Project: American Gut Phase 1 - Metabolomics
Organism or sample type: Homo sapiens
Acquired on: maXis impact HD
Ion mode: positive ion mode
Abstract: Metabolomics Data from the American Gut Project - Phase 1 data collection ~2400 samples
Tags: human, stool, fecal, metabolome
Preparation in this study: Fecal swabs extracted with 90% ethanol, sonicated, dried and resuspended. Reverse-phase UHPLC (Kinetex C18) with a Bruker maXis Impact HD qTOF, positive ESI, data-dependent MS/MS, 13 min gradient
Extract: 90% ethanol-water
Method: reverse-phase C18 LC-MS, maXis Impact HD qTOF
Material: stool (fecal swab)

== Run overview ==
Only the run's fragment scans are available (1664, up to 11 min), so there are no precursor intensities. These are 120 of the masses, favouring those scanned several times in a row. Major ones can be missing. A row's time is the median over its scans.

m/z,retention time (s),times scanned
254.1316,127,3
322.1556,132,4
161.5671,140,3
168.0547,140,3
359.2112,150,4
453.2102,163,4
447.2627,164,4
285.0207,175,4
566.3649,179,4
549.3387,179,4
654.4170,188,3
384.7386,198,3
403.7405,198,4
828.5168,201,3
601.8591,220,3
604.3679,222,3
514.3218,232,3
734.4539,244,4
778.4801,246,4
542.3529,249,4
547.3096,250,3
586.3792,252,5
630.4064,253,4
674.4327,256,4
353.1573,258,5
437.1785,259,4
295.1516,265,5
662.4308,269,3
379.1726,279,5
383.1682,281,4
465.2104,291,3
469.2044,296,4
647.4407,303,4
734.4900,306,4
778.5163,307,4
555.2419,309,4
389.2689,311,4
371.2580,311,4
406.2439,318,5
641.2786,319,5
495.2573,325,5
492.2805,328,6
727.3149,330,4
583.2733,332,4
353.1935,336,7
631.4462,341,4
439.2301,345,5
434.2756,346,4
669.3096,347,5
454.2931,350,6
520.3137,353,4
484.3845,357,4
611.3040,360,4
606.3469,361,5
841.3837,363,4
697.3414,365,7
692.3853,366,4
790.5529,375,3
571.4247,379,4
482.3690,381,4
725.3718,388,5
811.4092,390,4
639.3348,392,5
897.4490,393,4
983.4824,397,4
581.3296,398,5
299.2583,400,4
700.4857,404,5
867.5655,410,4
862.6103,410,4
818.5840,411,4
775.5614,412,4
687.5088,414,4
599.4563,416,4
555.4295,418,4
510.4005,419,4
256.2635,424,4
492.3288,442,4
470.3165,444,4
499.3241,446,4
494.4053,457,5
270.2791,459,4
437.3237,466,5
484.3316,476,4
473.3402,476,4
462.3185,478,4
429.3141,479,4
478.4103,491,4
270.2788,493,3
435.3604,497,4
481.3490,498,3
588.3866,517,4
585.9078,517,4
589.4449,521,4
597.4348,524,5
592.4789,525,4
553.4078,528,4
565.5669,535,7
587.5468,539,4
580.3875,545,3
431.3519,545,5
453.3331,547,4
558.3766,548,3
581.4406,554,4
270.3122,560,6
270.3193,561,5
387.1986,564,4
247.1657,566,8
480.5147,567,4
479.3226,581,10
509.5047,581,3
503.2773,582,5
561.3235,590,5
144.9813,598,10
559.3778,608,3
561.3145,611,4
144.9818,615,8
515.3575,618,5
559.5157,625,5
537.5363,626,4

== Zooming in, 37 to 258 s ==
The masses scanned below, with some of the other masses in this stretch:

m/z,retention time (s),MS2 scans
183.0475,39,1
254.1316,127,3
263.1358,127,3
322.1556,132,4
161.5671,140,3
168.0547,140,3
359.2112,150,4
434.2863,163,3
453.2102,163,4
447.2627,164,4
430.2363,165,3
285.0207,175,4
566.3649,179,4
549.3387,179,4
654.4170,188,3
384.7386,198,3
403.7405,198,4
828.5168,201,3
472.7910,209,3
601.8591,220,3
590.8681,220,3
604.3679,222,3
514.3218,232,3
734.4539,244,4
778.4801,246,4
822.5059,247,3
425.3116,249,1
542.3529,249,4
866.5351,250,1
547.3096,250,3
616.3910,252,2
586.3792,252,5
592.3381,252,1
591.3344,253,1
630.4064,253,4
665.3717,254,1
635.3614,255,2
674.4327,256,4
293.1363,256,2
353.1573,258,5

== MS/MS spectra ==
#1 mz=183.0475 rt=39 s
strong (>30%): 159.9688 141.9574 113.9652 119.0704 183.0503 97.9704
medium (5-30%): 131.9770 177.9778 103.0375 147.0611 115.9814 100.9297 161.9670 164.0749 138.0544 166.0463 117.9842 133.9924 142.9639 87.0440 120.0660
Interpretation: Formula: undetermined. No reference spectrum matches.

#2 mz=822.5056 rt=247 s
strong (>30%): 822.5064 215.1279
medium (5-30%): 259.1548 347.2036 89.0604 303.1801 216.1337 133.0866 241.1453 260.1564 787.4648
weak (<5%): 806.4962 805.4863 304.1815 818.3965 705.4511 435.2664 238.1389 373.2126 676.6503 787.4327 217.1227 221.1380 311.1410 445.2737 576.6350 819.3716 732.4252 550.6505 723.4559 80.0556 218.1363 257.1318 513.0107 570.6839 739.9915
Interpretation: Ion C37H76NO18+, likely [M+NH4]+ of C37H72O18; structure open.
Assigned peaks: 89.0604 = C4H9O2+; 215.1279 = C11H19O4+; 259.1548 = C13H23O5+; 303.1801 = C15H27O6+; 347.2036 = C17H31O7+; 435.2664 = C32H35O+; 787.4648 = C37H71O17+ (H2O + NH3 lost); 822.5064 = precursor
Chance of each structure for C37H72O18 [M+NH4]+: O=C(O)CCCCCCCC(=O)OCCOCCOCCOCCOCCOCCOCCOCCOCCOCCOCCOCCOCCOCCO (in silico), p=0.19; other, p=0.81

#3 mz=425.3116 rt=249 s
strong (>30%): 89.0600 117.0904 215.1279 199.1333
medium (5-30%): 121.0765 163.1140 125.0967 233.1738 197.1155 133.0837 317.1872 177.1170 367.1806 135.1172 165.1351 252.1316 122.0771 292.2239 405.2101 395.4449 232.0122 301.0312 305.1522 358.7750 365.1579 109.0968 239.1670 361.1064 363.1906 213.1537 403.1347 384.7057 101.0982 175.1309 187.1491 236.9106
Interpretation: Likely PPG (7), CC(O)COC(C)COC(C)COC(C)COC(C)COC(C)COC(C)CO (C21H44O8, [M+H]+). This scan alone may not settle the call.
Assigned peaks: 89.0600 = C4H9O2+ (piece *COC(C)CO); 117.0904 = C6H13O2+; 125.0967 = C8H13O+; 135.1172 = C10H15+; 199.1333 = C11H19O3+; 215.1279 = C11H19O4+; 233.1738 = C12H25O4+ (C9H20O4 lost)
Chance of each structure for C21H44O8 [M+H]+: PPG (7), CC(O)COC(C)COC(C)COC(C)COC(C)COC(C)COC(C)CO, p=0.74; other, p=0.26

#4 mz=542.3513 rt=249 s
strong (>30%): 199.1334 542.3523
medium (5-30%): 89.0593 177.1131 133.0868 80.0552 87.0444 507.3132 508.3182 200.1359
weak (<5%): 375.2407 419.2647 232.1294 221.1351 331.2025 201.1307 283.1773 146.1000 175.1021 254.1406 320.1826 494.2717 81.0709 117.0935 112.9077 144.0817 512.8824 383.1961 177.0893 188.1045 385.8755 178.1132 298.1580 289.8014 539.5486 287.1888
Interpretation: Tentative composition C25H52NO11+. This scan alone may not settle the call.
Assigned peaks: 87.0444 = C4H7O2+; 89.0593 = C4H9O2+; 199.1334 = C11H19O3+; 507.3132 = C25H47O10+ (H2O + NH3 lost); 542.3523 = precursor

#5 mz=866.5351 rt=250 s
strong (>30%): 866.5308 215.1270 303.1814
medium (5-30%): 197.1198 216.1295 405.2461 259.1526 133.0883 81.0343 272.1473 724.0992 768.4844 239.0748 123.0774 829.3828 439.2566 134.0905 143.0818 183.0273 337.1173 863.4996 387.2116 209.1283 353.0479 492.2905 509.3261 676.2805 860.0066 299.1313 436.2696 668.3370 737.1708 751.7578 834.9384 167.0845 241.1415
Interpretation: Tentative composition C39H80NO19+. This scan alone may not settle the call.
Assigned peaks: 81.0343 = C5H5O+; 167.0845 = C13H11+; 197.1198 = C14H15N+•; 215.1270 = C11H19O4+; 239.0748 = C8H15O8+; 241.1415 = C13H21O4+; 259.1526 = C13H23O5+; 272.1473 = C13H22NO5+; 299.1313 = C11H23O9+; 303.1814 = C15H27O6+; 353.0479 = C15H13O10+; 387.2116 = C30H27+; 405.2461 = C20H37O8+; 436.2696 = C24H38NO6+; 439.2566 = C23H37NO7+•; 866.5308 = precursor

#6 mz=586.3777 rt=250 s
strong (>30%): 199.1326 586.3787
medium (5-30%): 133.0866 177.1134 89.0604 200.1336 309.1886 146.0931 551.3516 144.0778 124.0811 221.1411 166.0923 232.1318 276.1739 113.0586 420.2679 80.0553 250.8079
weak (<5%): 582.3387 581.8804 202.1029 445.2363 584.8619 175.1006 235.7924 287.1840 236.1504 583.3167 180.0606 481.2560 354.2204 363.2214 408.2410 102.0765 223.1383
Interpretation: Tentative composition C27H56NO12+. This scan alone may not settle the call.
Assigned peaks: 89.0604 = C4H9O2+; 113.0586 = C6H9O2+; 199.1326 = C11H19O3+; 232.1318 = C14H18NO2+; 276.1739 = C20H22N+; 287.1840 = C15H27O5+; 309.1886 = C14H29O7+; 586.3787 = precursor

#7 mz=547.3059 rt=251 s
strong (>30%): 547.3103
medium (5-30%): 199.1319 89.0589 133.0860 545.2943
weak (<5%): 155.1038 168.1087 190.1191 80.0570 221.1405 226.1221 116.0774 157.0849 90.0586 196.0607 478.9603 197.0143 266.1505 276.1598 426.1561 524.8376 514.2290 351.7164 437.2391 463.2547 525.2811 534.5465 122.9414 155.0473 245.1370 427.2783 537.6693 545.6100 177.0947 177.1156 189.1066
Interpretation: Low-mass fragments fit 89.0589 C4H9O2+. Commonly read as 89.0589 (polyethylene glycol unit), though other structures fit. Formula: undetermined. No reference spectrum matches.

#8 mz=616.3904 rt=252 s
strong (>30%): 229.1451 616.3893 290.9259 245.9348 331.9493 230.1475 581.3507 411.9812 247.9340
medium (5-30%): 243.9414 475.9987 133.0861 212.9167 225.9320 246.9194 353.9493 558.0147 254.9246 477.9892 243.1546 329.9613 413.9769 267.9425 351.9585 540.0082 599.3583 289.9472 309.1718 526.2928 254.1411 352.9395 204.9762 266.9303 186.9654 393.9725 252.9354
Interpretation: Tentative composition C28H58NO13+. This scan alone may not settle the call. Some main peaks are unassigned, so the spectrum may be mixed.

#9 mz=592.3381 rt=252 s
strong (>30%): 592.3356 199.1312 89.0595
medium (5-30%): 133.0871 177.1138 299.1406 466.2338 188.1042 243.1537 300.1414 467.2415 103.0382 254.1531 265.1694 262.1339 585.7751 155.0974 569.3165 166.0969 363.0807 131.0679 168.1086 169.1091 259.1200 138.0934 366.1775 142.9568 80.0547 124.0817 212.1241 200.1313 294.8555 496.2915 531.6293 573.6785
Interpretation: Tentatively Feruperin, COc1cc(C=CC=CC(=O)N2CCCCC2)ccc1O or a related isomer (C17H21NO3, [2M+NH4]+). This ion alone may not settle the call.
Assigned peaks: 103.0382 = C4H7O3+; 166.0969 = C8H12N3O+; 212.1241 = C6H18N3O5+; 254.1531 = C17H20NO+; 262.1339 = C17H16N3+; 265.1694 = C18H21N2+; 466.2338 = C26H32N3O5+ (C8H14O lost); 467.2415 = C28H35O6+ (C6H11N3 lost); 592.3356 = precursor

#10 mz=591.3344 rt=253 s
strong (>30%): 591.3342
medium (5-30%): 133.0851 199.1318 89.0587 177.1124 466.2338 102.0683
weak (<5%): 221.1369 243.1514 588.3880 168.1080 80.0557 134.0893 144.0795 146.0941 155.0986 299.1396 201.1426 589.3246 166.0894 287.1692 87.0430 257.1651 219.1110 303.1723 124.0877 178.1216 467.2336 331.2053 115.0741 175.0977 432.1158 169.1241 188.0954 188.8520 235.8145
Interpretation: Tentative composition C27H52NaO12+. This ion alone may not settle the call.
Assigned peaks: 87.0430 = C4H7O2+; 89.0587 = C4H9O2+; 115.0741 = C6H11O2+; 199.1318 = C11H19O3+; 221.1369 = C10H21O5+; 591.3342 = precursor

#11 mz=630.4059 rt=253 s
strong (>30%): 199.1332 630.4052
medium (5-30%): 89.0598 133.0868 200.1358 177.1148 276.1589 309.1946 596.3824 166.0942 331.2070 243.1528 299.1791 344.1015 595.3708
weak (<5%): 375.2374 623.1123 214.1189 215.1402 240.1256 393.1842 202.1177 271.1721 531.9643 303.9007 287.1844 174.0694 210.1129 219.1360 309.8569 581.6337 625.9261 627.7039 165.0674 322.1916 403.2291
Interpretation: Ion C29H60NO13+, likely [M+NH4]+ of C29H56O13; structure open. This scan alone may not settle the call.
Assigned peaks: 89.0598 = C4H9O2+; 199.1332 = C11H19O3+; 276.1589 = C16H22NO3+; 287.1844 = C15H27O5+; 299.1791 = C23H23+; 331.2070 = C24H27O+; 595.3708 = C29H55O12+ (H2O + NH3 lost); 630.4052 = precursor

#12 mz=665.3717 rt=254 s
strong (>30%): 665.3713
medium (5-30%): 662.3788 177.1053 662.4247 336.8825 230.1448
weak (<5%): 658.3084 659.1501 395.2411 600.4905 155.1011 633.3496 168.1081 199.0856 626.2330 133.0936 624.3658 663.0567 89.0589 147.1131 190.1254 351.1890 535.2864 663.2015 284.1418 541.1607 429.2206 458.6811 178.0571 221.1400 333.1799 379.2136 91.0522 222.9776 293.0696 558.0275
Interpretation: Tentative composition C30H58NaO14+. This ion alone may not settle the call.

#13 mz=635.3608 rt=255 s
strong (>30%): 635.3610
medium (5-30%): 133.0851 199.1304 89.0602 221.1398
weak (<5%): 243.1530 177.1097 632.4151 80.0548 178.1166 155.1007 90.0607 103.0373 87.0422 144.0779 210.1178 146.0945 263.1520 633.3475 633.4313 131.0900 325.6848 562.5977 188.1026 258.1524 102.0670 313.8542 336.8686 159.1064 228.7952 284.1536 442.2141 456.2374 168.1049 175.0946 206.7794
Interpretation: Elutes with scan 11, and together they fit one molecule, C29H56O13, as [M+NH4]+ there and [M+Na]+ here. So this ion is probably C29H56NaO13+.

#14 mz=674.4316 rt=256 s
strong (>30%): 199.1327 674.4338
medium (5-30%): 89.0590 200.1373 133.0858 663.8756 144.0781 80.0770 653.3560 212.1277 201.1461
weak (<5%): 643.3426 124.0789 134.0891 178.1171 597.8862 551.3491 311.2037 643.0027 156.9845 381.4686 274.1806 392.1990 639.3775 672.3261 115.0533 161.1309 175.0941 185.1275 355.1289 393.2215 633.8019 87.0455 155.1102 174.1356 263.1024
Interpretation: Ion C31H64NO14+, likely [M+NH4]+ of C31H60O14; structure open. This scan alone may not settle the call.
Assigned peaks: 89.0590 = C4H9O2+; 199.1327 = C11H19O3+; 212.1277 = C11H18NO3+; 274.1806 = C17H24NO2+; 674.4338 = precursor

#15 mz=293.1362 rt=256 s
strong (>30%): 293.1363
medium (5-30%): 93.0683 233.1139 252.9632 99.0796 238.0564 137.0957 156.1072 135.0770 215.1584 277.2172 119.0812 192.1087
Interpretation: Tentative composition C14H22NaO5+. This scan alone may not settle the call.

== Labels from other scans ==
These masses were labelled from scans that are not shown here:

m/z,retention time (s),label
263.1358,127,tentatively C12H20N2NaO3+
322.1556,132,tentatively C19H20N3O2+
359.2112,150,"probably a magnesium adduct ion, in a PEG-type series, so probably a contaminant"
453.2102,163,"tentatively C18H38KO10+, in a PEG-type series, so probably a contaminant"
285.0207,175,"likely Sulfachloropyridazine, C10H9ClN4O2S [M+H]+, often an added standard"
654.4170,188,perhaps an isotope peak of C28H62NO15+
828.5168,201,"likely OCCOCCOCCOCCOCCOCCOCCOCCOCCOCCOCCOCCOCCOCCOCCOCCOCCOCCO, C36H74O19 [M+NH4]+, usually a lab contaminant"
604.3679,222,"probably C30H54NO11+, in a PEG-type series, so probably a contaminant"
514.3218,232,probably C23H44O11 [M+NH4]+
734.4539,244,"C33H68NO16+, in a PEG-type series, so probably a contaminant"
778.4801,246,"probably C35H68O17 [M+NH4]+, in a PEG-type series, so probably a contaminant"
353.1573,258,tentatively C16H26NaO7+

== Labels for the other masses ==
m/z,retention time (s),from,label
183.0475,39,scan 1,unlabelled
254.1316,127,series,"probably a PEG-type polymer or detergent, in a series with steps of C2H4O"
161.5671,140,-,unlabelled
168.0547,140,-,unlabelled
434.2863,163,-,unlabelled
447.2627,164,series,"probably a PEG-type polymer or detergent, in a series with steps of C2H4O"
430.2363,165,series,"probably a PEG-type polymer or detergent, in a series with steps of C2H4O"
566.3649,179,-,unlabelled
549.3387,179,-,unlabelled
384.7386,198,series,"probably a PEG-type polymer or detergent, in a series with steps of C2H4O"
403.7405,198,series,"probably a PEG-type polymer or detergent, in a series with steps of C2H4O"
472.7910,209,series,"probably a PEG-type polymer or detergent, in a series with steps of C2H4O"
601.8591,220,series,"probably a PEG-type polymer or detergent, in a series with steps of C2H4O"
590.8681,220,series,"probably a PEG-type polymer or detergent, in a series with steps of C2H4O"
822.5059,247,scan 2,"probably C37H72O18 [M+NH4]+, in a PEG-type series, so probably a contaminant"
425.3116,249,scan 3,"likely PPG (7), C21H44O8 [M+H]+, usually a lab contaminant"
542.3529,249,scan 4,"tentatively C25H52NO11+, in a PEG-type series, so probably a contaminant"
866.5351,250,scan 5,"tentatively C39H80NO19+, in a PEG-type series, so probably a contaminant"
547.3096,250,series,"probably a PEG-type polymer or detergent, in a series with steps of C2H4O"
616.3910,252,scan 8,tentatively C28H58NO13+ (the spectrum may be mixed)
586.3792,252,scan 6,"tentatively C27H56NO12+, in a PEG-type series, so probably a contaminant"
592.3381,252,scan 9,"tentatively Feruperin or an isomer, C17H21NO3 [2M+NH4]+"
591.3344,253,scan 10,"tentatively C27H52NaO12+, in a PEG-type series, so probably a contaminant"
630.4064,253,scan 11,"probably C29H56O13 [M+NH4]+, in a PEG-type series, so probably a contaminant"
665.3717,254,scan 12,tentatively C30H58NaO14+
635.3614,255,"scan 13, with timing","probably [M+Na]+ of the molecule that gives 630.4064 (C29H56O13), in a PEG-type series, so probably a contaminant"
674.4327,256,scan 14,"probably C31H60O14 [M+NH4]+, in a PEG-type series, so probably a contaminant"
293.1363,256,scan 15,tentatively C14H22NaO5+

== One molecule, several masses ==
- At 253 s, 2 masses probably come from one molecule, C29H56O13, in a PEG-type series, so probably a contaminant: 630.4064 [M+NH4]+ and 635.3614 [M+Na]+.